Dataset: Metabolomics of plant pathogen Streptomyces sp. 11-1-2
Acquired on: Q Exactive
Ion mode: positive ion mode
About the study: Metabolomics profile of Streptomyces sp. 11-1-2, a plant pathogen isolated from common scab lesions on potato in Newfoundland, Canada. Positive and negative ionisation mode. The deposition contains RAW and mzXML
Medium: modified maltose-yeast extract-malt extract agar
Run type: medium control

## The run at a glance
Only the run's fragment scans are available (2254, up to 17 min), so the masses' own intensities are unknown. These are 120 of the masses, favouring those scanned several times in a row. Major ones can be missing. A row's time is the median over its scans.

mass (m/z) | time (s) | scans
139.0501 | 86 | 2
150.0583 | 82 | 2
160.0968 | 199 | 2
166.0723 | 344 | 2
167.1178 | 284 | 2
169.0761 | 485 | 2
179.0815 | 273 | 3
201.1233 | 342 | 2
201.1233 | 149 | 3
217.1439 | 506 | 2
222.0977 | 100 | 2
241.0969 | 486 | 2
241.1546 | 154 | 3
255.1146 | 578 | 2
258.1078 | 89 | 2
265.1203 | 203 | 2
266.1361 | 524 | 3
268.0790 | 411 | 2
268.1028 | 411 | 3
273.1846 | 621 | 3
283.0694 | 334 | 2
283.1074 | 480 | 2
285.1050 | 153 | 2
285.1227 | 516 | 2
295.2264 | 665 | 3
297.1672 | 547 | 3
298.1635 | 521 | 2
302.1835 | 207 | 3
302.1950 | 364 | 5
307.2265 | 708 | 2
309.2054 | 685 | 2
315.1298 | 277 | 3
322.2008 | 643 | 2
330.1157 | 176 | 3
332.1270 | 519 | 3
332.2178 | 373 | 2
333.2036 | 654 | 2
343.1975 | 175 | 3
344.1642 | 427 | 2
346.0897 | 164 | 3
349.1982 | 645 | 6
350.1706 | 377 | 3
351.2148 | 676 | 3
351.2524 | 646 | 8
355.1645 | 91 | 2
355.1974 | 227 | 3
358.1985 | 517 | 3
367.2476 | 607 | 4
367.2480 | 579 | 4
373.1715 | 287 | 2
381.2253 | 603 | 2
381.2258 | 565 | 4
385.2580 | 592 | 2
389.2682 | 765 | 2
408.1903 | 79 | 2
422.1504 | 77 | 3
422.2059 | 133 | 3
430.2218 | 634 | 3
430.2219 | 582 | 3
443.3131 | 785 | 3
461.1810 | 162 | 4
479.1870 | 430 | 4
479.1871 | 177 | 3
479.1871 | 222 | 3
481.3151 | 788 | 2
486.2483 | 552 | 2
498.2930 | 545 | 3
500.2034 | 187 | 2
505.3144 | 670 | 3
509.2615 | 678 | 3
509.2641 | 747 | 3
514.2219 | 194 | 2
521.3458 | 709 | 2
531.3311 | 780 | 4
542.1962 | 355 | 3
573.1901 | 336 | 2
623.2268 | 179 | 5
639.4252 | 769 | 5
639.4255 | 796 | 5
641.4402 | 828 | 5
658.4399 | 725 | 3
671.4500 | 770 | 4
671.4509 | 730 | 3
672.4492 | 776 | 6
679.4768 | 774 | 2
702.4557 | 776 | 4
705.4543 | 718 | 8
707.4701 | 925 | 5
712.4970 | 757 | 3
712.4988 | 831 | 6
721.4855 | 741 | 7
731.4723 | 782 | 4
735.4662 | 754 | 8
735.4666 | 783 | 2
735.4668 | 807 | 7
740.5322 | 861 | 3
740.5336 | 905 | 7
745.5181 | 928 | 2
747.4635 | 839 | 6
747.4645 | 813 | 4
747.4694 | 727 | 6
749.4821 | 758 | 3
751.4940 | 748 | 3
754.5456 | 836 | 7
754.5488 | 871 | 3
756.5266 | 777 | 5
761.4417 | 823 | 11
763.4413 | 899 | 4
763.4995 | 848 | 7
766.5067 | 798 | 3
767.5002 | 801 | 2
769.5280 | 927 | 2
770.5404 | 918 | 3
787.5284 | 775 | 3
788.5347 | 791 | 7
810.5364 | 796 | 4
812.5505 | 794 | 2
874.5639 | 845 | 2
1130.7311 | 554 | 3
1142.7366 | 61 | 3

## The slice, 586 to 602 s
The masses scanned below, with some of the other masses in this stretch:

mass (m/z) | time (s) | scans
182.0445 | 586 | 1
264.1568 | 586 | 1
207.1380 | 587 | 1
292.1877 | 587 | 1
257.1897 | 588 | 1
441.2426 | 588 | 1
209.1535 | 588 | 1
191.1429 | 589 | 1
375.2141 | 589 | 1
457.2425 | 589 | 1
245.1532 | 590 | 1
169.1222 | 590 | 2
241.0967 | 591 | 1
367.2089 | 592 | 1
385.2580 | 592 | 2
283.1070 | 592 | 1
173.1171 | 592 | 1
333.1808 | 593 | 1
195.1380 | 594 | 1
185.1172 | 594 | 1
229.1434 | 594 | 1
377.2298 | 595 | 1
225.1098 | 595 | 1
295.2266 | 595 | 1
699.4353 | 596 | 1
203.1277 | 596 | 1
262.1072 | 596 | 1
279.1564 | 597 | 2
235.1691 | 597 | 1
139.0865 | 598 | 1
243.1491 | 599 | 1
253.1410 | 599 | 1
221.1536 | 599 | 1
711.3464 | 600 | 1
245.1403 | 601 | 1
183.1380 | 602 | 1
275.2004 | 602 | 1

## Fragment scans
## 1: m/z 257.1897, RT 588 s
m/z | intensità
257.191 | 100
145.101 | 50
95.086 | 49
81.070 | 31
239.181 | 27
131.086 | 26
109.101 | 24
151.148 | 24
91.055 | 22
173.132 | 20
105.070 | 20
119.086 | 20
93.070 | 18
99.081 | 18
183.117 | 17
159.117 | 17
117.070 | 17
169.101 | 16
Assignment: Ion formula probably C18H25O+. Estimated probability 0.80.
Peaks:
257.191 C18H25O+ precursor
239.181 C18H23+ (H2O lost)
183.117 C14H15+ (C4H10O lost)
173.132 C13H17+ (C5H8O lost)
169.101 C13H13+ (C5H12O lost)
159.117 C12H15+ (C6H10O lost)
151.148 C11H19+
145.101 C11H13+
131.086 C10H11+
119.086 C9H11+
117.070 C9H9+
109.101 C8H13+
105.070 C8H9+
99.081 C6H11O+
95.086 C7H11+
93.070 C7H9+
91.055 C7H7+
81.070 C6H9+

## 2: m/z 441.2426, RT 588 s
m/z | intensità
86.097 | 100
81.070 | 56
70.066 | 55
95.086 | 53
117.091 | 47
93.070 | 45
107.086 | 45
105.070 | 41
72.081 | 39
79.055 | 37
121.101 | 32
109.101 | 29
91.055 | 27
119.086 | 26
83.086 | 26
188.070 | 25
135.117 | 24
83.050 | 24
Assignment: Low-mass fragments fit 135.117 C10H15+, 121.101 C9H13+, 119.086 C9H11+, 117.091 C6H13O2+, 109.101 C8H13+, 107.086 C8H11+, 105.070 C8H9+, 95.086 C7H11+, 93.070 C7H9+, 91.055 C7H7+, 86.097 C5H12N+, 81.070 C6H9+. Commonly read as 91.055 (benzyl or tropylium), 86.097 (leucine or isoleucine immonium), though other structures fit.

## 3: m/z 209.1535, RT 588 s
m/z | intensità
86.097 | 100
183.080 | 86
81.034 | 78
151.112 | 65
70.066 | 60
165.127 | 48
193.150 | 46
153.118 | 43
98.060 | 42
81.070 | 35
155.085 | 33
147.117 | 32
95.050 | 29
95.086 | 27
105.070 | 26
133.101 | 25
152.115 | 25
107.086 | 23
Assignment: Low-mass fragments fit 165.127 C11H17O+, 151.112 C10H15O+, 147.117 C11H15+, 133.101 C10H13+, 107.086 C8H11+, 105.070 C8H9+, 95.086 C7H11+, 95.050 C6H7O+, 86.097 C5H12N+, 81.070 C6H9+, 81.034 C5H5O+. Commonly read as 86.097 (leucine or isoleucine immonium), though other structures fit.

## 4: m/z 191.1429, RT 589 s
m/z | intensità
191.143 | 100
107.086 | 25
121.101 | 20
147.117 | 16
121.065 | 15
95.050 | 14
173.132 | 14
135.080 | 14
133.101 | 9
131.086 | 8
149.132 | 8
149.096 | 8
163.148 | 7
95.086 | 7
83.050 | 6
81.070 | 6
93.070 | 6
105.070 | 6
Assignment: The ion is C13H19O+. Estimated probability 1.00.
Structure candidates, most likely first:
0.06 4-[(E)-but-2-enylidene]-3,5,5-trimethylcyclohex-2-en-1-one, CC=CC=C1C(C)=CC(=O)CC1(C)C as [M+H]+
0.04 4-Oxo-.beta.-isodamascol, C=C(C)C(O)C1=C(C)C(=O)CCC1(C)C as [M+H-H2O]+
0.03 CC12C=CC(=O)CC1C(C)(C)C(O)CC2 as [M+H-H2O]+
0.87 none of these
Peaks:
191.143 C13H19O+ precursor
173.132 C13H17+ (H2O lost)
163.148 C12H19+ (CO lost)
149.132 C11H17+ (C2H2O lost)
149.096 C10H13O+ (C3H6 lost)
147.117 C11H15+ (C2H4O lost)
135.080 C9H11O+ (C4H8 lost)
133.101 C10H13+ (C3H6O lost)
131.086 C10H11+ (C3H8O lost)
121.101 C9H13+ (C4H6O lost)
121.065 C8H9O+ (C5H10 lost)
107.086 C8H11+ (C5H8O lost)
105.070 C8H9+ (C5H10O lost)
95.086 C7H11+ (C6H8O lost)
95.050 C6H7O+ (C7H12 lost)
93.070 C7H9+ (C6H10O lost)
83.050 C5H7O+
81.070 C6H9+

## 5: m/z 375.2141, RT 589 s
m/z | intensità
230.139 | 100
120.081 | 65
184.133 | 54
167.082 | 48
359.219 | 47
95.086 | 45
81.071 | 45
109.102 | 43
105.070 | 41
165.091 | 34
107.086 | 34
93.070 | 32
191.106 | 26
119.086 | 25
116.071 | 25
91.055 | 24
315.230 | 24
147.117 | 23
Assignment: Low-mass fragments fit 167.082 C8H11N2O2+, 147.117 C11H15+, 120.081 C8H10N+, 119.086 C9H11+, 116.071 C5H10NO2+, 109.102 C8H13+, 107.086 C8H11+, 105.070 C8H9+, 95.086 C7H11+, 93.070 C7H9+, 91.055 C7H7+. Commonly read as 120.081 (phenylalanine immonium), 91.055 (benzyl or tropylium), though other structures fit.

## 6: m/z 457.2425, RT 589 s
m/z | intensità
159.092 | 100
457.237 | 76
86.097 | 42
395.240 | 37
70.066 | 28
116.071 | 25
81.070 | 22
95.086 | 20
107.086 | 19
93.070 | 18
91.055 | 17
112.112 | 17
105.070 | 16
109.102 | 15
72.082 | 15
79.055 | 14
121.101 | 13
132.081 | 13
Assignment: Low-mass fragments fit 159.092 C10H11N2+, 132.081 C9H10N+, 121.101 C9H13+, 116.071 C5H10NO2+, 112.112 C7H14N+, 109.102 C8H13+, 107.086 C8H11+, 105.070 C8H9+, 95.086 C7H11+, 93.070 C7H9+, 91.055 C7H7+, 86.097 C5H12N+, 81.070 C6H9+, 79.055 C6H7+. Commonly read as 159.092 (tryptophan immonium), 91.055 (benzyl or tropylium), 86.097 (leucine or isoleucine immonium), though other structures fit.

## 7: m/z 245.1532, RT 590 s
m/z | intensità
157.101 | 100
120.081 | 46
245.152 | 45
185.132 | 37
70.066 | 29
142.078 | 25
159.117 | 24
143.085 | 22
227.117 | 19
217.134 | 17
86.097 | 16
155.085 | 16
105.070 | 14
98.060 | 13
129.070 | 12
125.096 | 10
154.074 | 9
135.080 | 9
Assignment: Mass differences fit C2H4O2 to 185.132. Low-mass fragments fit 159.117 C12H15+, 157.101 C12H13+, 155.085 C12H11+, 143.085 C11H11+, 135.080 C9H11O+, 129.070 C10H9+, 125.096 C8H13O+, 105.070 C8H9+, 86.097 C5H12N+. Commonly read as 86.097 (leucine or isoleucine immonium), though other structures fit.

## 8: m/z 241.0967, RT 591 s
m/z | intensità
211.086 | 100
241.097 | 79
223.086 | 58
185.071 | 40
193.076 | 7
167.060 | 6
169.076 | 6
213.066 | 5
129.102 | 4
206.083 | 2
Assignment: Ion C14H13N2O2+, likely [M+H]+ of C14H12N2O2; structure open. Estimated probability 0.99.
Structure candidates for C14H12N2O2 [M+H]+, most likely first:
0.21 3-hydroxy-1-(9H-pyrido[3,4-b]indol-1-yl)propan-1-one, O=C(CCO)c1nccc2c1[nH]c1ccccc12 (in silico)
0.79 none of these
Peaks:
241.097 C14H13N2O2+ precursor
223.086 C14H11N2O+ (H2O lost)
213.066 C12H9N2O2+ (C2H4 lost)
211.086 C13H11N2O+ (CH2O lost)
193.076 C13H9N2+ (CH4O2 lost)
185.071 C11H9N2O+ (C3H4O lost)
169.076 C11H9N2+ (C3H4O2 lost)
167.060 C11H7N2+ (C3H6O2 lost)

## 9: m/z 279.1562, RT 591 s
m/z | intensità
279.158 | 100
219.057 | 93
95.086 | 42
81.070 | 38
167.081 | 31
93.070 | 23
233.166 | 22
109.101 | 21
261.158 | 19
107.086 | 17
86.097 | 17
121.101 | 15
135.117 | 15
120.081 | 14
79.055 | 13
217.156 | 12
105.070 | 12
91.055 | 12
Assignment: Low-mass fragments fit 135.117 C10H15+, 121.101 C9H13+, 109.101 C8H13+, 107.086 C8H11+, 95.086 C7H11+, 93.070 C7H9+, 86.097 C5H12N+, 81.070 C6H9+, 79.055 C6H7+. Commonly read as 86.097 (leucine or isoleucine immonium), though other structures fit.

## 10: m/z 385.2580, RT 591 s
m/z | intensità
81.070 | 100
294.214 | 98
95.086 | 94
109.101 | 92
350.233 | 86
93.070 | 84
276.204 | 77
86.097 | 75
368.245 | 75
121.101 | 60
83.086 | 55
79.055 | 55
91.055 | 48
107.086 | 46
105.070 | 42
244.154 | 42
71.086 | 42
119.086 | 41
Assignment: Low-mass fragments fit 121.101 C9H13+, 119.086 C9H11+, 109.101 C8H13+, 107.086 C8H11+, 105.070 C8H9+, 95.086 C7H11+, 93.070 C7H9+, 91.055 C7H7+, 86.097 C5H12N+, 83.086 C6H11+, 81.070 C6H9+, 79.055 C6H7+. Commonly read as 91.055 (benzyl or tropylium), 86.097 (leucine or isoleucine immonium), though other structures fit.

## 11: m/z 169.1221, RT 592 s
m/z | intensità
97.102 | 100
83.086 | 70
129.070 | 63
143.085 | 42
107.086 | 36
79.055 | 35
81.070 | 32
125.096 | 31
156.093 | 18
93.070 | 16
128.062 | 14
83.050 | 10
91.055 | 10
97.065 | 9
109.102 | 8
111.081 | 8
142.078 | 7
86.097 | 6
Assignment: The ion is C10H17O2+. Estimated probability 1.00.
Peaks:
125.096 C8H13O+ (C2H4O lost)
111.081 C7H11O+ (C3H6O lost)
109.102 C8H13+ (C2H4O2 lost)
107.086 C8H11+ (C2H6O2 lost)
97.102 C7H13+ (C3H4O2 lost)
97.065 C6H9O+ (C4H8O lost)
93.070 C7H9+ (C3H8O2 lost)
91.055 C7H7+
83.086 C6H11+ (C4H6O2 lost)
83.050 C5H7O+ (C5H10O lost)
81.070 C6H9+ (C4H8O2 lost)
79.055 C6H7+ (C4H10O2 lost)

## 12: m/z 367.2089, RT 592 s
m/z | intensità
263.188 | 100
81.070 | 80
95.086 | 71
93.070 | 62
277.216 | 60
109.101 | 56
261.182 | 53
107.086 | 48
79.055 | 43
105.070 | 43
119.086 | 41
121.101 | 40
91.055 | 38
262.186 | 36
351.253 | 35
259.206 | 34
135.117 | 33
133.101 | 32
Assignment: Low-mass fragments fit 135.117 C10H15+, 133.101 C10H13+, 121.101 C9H13+, 119.086 C9H11+, 109.101 C8H13+, 107.086 C8H11+, 105.070 C8H9+, 95.086 C7H11+, 93.070 C7H9+, 91.055 C7H7+, 81.070 C6H9+, 79.055 C6H7+. Commonly read as 91.055 (benzyl or tropylium), though other structures fit.

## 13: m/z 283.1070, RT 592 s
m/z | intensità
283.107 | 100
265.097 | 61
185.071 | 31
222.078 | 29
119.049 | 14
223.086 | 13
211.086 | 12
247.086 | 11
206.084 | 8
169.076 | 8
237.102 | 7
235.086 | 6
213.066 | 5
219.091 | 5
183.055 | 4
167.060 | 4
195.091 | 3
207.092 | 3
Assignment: Ion C16H15N2O3+, likely [M+H]+ of C16H14N2O3; structure open. Estimated probability 0.85.
Structure candidates, most likely first:
0.13 O=C(CO)CCC(=O)c1nccc2c1[nH]c1ccccc12 as [M+H]+ (in silico)
0.07 3,4,5-trihydroxy-1-(9H-pyrido[3,4-b]indol-1-yl)pentan-1-one, O=C(CC(O)C(O)CO)c1nccc2c1[nH]c1ccccc12 as [M+H-H2O]+
0.03 OCC(O)C1C=C(O)c2nccc3c4ccccc4n1c23 as [M+H]+ (in silico)
0.77 none of these
Peaks:
283.107 C16H15N2O3+ precursor
265.097 C16H13N2O2+ (H2O lost)
247.086 C16H11N2O+ (2 H2O lost)
237.102 C15H13N2O+ (CH2O2 lost)
235.086 C15H11N2O+ (CH4O2 lost)
223.086 C14H11N2O+ (C2H4O2 lost)
222.078 C14H10N2O+•
219.091 C15H11N2+ (CH2O2 + H2O lost)
213.066 C12H9N2O2+ (C4H6O lost)
211.086 C13H11N2O+ (C3H4O2 lost)
207.092 C14H11N2+ (C2H4O3 lost)
206.084 C14H10N2+•
195.091 C13H11N2+ (C3H4O3 lost)
185.071 C11H9N2O+ (C5H6O2 lost)
183.055 C11H7N2O+
169.076 C11H9N2+
167.060 C11H7N2+
119.049 C8H7O+

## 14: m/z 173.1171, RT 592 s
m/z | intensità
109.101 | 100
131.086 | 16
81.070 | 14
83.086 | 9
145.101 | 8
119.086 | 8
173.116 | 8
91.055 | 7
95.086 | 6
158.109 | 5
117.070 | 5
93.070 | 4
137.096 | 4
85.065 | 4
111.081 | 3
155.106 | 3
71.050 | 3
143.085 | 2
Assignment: The ion is C9H17O3+. Estimated probability 1.00.
Peaks:
173.116 C9H17O3+ precursor
119.086 C9H11+ (3 H2O lost)
109.101 C8H13+ (CH2O2 + H2O lost)
95.086 C7H11+ (C2H6O3 lost)
91.055 C7H7+
83.086 C6H11+ (C3H6O3 lost)
81.070 C6H9+ (C3H8O3 lost)

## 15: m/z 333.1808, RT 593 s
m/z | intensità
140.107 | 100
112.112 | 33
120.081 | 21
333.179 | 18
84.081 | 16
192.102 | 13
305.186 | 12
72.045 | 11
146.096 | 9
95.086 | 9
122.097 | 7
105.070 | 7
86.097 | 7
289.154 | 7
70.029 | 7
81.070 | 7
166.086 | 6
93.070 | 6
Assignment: Ion C18H25N2O4+, likely [M+H]+ of C18H24N2O4; structure open. Estimated probability 0.76.
Peaks:
333.179 C18H25N2O4+ precursor
305.186 C17H25N2O3+ (CO lost)
192.102 C11H14NO2+
166.086 C9H12NO2+
146.096 C10H12N+
140.107 C8H14NO+
122.097 C8H12N+
120.081 C8H10N+
112.112 C7H14N+
105.070 C8H9+
95.086 C7H11+
93.070 C7H9+
86.097 C5H12N+
84.081 C5H10N+
81.070 C6H9+
72.045 C3H6NO+
70.029 C3H4NO+

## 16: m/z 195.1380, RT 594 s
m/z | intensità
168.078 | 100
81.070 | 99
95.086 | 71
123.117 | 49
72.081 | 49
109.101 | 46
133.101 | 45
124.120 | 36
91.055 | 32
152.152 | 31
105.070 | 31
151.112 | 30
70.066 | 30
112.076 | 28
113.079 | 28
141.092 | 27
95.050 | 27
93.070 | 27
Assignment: Low-mass fragments fit 151.112 C10H15O+, 133.101 C10H13+, 123.117 C9H15+, 109.101 C8H13+, 105.070 C8H9+, 95.086 C7H11+, 95.050 C6H7O+, 93.070 C7H9+, 91.055 C7H7+, 81.070 C6H9+. Commonly read as 91.055 (benzyl or tropylium), though other structures fit.

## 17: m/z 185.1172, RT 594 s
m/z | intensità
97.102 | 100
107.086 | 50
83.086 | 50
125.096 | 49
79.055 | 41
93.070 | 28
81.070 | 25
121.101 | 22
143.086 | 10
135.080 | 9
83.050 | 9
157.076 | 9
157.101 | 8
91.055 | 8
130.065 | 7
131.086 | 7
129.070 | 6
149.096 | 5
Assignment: [M+H-H2O]+ of C10H18O4; best candidate, uncertain: COC(=O)CCCCCCCC(=O)O. Estimated probability 0.58.
Structure candidates for C10H18O4 [M+H-H2O]+, most likely first:
0.58 COC(=O)CCCCCCCC(=O)O
0.06 Sebacic acid, O=C(O)CCCCCCCCC(=O)O
0.36 none of these
Peaks:
149.096 C10H13O+ (2 H2O lost)
135.080 C9H11O+
131.086 C10H11+ (3 H2O lost)
125.096 C8H13O+ (C2H4O2 lost)
121.101 C9H13+ (CH2O2 + H2O lost)
107.086 C8H11+ (C2H6O3 lost)
97.102 C7H13+ (C3H4O3 lost)
93.070 C7H9+ (C3H8O3 lost)
91.055 C7H7+
83.086 C6H11+
83.050 C5H7O+
81.070 C6H9+
79.055 C6H7+

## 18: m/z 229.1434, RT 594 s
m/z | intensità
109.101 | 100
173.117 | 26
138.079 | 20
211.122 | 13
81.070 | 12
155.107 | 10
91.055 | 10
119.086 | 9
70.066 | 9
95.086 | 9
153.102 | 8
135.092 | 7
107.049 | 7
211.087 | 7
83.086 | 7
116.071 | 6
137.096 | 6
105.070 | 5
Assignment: Ion C12H21O4+, likely [M+H]+ of C12H20O4; structure open. Estimated probability 0.87.
Peaks:
173.117 C9H17O3+ (C3H4O lost)
155.107 C9H15O2+ (C3H6O2 lost)
137.096 C9H13O+ (C3H8O3 lost)
119.086 C9H11+
109.101 C8H13+
107.049 C7H7O+
105.070 C8H9+
95.086 C7H11+
91.055 C7H7+
83.086 C6H11+
81.070 C6H9+

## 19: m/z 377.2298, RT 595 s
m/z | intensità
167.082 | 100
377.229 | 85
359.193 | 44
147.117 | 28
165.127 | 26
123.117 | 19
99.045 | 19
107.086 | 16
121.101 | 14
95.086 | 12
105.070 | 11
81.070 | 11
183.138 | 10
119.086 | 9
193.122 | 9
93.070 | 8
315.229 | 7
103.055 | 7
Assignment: Low-mass fragments fit 167.082 C8H11N2O2+, 165.127 C11H17O+, 147.117 C11H15+, 123.117 C9H15+, 121.101 C9H13+, 119.086 C9H11+, 107.086 C8H11+, 105.070 C8H9+, 103.055 C8H7+, 99.045 C5H7O2+, 95.086 C7H11+, 93.070 C7H9+, 81.070 C6H9+.

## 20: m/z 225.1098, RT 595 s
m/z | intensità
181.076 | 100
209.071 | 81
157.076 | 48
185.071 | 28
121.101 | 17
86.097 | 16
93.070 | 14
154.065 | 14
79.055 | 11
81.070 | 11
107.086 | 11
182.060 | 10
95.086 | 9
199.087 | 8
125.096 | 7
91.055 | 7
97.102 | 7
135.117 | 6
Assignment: Elutes with scan 17, and the two masses fit one molecule, C10H18O4, as [M+H-H2O]+ there and [M+Na]+ here. Going by this scan only: Low-mass fragments fit 157.076 C10H9N2+, 125.096 C8H13O+, 97.102 C7H13+, 95.086 C7H11+, 86.097 C5H12N+, 81.070 C6H9+. Commonly read as 86.097 (leucine or isoleucine immonium), though other structures fit.

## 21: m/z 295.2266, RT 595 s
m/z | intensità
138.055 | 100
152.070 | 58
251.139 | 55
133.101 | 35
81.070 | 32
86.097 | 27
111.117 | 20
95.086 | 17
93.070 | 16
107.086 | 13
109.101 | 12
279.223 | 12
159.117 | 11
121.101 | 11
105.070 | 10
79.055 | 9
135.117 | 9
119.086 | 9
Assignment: Low-mass fragments fit 135.117 C10H15+, 133.101 C10H13+, 121.101 C9H13+, 119.086 C9H11+, 111.117 C8H15+, 109.101 C8H13+, 107.086 C8H11+, 105.070 C8H9+, 95.086 C7H11+, 93.070 C7H9+, 86.097 C5H12N+, 81.070 C6H9+, 79.055 C6H7+. Commonly read as 86.097 (leucine or isoleucine immonium), though other structures fit.

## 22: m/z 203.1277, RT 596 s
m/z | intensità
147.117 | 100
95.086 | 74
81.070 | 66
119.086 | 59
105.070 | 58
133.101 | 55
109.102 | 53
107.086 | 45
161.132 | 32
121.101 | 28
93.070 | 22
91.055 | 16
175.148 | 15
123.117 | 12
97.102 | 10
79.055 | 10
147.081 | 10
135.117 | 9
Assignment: Elutes with scan 17, and the two masses fit one molecule, C10H18O4, as [M+H-H2O]+ there and [M+H]+ here. That would make the ion C10H19O4+.
Structure candidates for C10H18O4 [M+H]+, most likely first:
0.07 Sebacic acid, O=C(O)CCCCCCCCC(=O)O
0.03 Dibutyl oxalate, CCCCOC(=O)C(=O)OCCCC
0.90 none of these
Peaks:
123.117 C9H15+ (CH4O4 lost)
121.101 C9H13+
119.086 C9H11+
109.102 C8H13+ (C2H6O4 lost)
107.086 C8H11+
105.070 C8H9+
97.102 C7H13+
95.086 C7H11+
93.070 C7H9+
91.055 C7H7+
81.070 C6H9+
79.055 C6H7+

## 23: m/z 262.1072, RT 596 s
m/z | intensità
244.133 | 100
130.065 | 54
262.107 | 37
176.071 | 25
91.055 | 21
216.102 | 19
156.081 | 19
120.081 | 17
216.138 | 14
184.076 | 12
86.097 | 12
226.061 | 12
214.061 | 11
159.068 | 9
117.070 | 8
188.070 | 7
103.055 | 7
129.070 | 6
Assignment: The ion is C14H16NO4+. Estimated probability 0.97.
Peaks:
262.107 C14H16NO4+ precursor
216.102 C13H14NO2+ (CH2O2 lost)
188.070 C11H10NO2+ (C3H6O2 lost)
184.076 C12H10NO+ (C2H6O3 lost)
176.071 C10H10NO2+ (C4H6O2 lost)
156.081 C11H10N+
130.065 C9H8N+
129.070 C10H9+
120.081 C8H10N+
117.070 C9H9+
103.055 C8H7+
91.055 C7H7+

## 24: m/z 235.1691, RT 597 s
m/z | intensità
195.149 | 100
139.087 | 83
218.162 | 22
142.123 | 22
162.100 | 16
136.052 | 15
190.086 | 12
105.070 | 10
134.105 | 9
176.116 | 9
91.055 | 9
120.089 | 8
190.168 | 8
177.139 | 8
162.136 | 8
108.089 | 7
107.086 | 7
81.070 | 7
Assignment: Ion C15H23O2+, likely [M+H]+ of C15H22O2; structure open. Much of the strong signal is not assigned to this ion.

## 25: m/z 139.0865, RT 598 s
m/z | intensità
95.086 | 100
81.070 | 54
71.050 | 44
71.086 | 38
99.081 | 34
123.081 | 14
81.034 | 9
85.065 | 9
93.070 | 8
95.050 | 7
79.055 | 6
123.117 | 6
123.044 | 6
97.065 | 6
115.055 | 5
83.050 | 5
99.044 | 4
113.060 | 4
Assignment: Ion formula probably C7H11N2O+. Estimated probability 0.78.
Peaks:
99.081 C6H11O+ (CN2 lost)
97.065 C6H9O+ (CH2N2 lost)
95.050 C6H7O+ (CH4N2 lost)
85.065 C5H9O+ (C2H2N2 lost)
83.050 C5H7O+ (C2H4N2 lost)
81.070 C6H9+ (CH2N2O lost)
81.034 C5H5O+ (C2H6N2 lost)
79.055 C6H7+ (CH4N2O lost)
71.086 C5H11+ (C2N2O lost)
71.050 C4H7O+ (C3H4N2 lost)

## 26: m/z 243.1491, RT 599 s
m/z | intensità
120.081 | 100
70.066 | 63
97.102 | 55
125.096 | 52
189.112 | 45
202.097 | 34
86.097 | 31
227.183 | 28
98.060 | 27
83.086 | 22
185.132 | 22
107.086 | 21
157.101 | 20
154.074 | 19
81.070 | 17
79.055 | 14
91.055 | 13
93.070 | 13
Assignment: Low-mass fragments fit 157.101 C12H13+, 120.081 C8H10N+, 107.086 C8H11+, 98.060 C5H8NO+, 97.102 C7H13+, 93.070 C7H9+, 91.055 C7H7+, 86.097 C5H12N+, 83.086 C6H11+, 81.070 C6H9+, 79.055 C6H7+. Commonly read as 120.081 (phenylalanine immonium), 86.097 (leucine or isoleucine immonium), though other structures fit.

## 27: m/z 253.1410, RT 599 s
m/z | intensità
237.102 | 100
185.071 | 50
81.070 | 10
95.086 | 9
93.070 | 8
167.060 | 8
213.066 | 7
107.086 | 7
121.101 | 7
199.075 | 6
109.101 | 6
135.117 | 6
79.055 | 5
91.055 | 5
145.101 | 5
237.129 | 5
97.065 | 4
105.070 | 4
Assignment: Ion formula probably C12H22NaO4+. This spectrum alone may not be enough to confirm it. Much of the strong signal is not assigned to this ion.

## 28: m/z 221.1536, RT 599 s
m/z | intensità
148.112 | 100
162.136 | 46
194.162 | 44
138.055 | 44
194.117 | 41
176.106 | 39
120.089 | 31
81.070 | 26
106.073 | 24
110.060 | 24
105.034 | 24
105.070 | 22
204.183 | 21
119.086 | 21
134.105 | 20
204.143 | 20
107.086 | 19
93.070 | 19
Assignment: Ion formula probably C14H21O2+. Much of the strong signal is not assigned to this ion.

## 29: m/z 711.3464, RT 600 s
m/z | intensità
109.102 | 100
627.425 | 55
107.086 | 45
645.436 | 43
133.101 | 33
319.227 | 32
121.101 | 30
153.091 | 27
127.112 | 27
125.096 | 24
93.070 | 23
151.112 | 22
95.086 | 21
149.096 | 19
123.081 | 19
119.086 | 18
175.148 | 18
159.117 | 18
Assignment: Low-mass fragments fit 159.117 C12H15+, 151.112 C10H15O+, 149.096 C10H13O+, 133.101 C10H13+, 127.112 C8H15O+, 125.096 C8H13O+, 123.081 C8H11O+, 121.101 C9H13+, 119.086 C9H11+, 109.102 C8H13+, 107.086 C8H11+, 95.086 C7H11+, 93.070 C7H9+.

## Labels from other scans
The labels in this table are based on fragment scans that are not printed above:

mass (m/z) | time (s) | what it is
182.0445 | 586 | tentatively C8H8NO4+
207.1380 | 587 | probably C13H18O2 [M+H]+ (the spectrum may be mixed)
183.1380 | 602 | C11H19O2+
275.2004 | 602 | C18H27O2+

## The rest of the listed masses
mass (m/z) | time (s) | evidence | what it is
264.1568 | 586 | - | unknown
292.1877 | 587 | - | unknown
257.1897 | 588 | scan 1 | tentatively C18H25O+
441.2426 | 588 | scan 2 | unknown
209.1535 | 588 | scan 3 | unknown
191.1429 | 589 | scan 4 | C13H19O+
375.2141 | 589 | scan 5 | unknown
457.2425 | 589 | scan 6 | unknown
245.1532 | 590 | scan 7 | unknown
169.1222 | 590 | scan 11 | C10H17O2+
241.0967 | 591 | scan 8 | probably C14H12N2O2 [M+H]+
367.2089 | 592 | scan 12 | unknown
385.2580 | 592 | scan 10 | unknown
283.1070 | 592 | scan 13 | probably C16H14N2O3 [M+H]+
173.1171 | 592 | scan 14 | C9H17O3+
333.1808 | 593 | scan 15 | probably C18H24N2O4 [M+H]+
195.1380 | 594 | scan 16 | unknown
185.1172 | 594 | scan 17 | tentatively COC(=O)CCCCCCCC(=O)O, C10H18O4 [M+H-H2O]+
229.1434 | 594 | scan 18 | probably C12H20O4 [M+H]+
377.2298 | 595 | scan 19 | unknown
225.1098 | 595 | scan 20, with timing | probably [M+Na]+ of the molecule that gives 185.1172 (tentatively COC(=O)CCCCCCCC(=O)O)
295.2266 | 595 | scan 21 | unknown
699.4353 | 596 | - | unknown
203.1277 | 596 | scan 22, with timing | probably [M+H]+ of the molecule that gives 185.1172 (tentatively COC(=O)CCCCCCCC(=O)O)
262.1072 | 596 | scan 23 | C14H16NO4+
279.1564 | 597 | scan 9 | unknown
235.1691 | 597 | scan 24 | probably C15H22O2 [M+H]+ (the spectrum may be mixed)
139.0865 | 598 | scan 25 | tentatively C7H11N2O+
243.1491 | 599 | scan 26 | unknown
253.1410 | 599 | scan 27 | tentatively C12H22NaO4+ (the spectrum may be mixed)
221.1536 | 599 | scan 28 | tentatively C14H21O2+ (the spectrum may be mixed)
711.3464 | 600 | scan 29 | unknown
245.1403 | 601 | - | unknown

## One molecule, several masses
- At 594 s, 3 masses probably come from one molecule, tentatively COC(=O)CCCCCCCC(=O)O (C10H18O4): 185.1172 [M+H-H2O]+, 203.1277 [M+H]+ and 225.1098 [M+Na]+.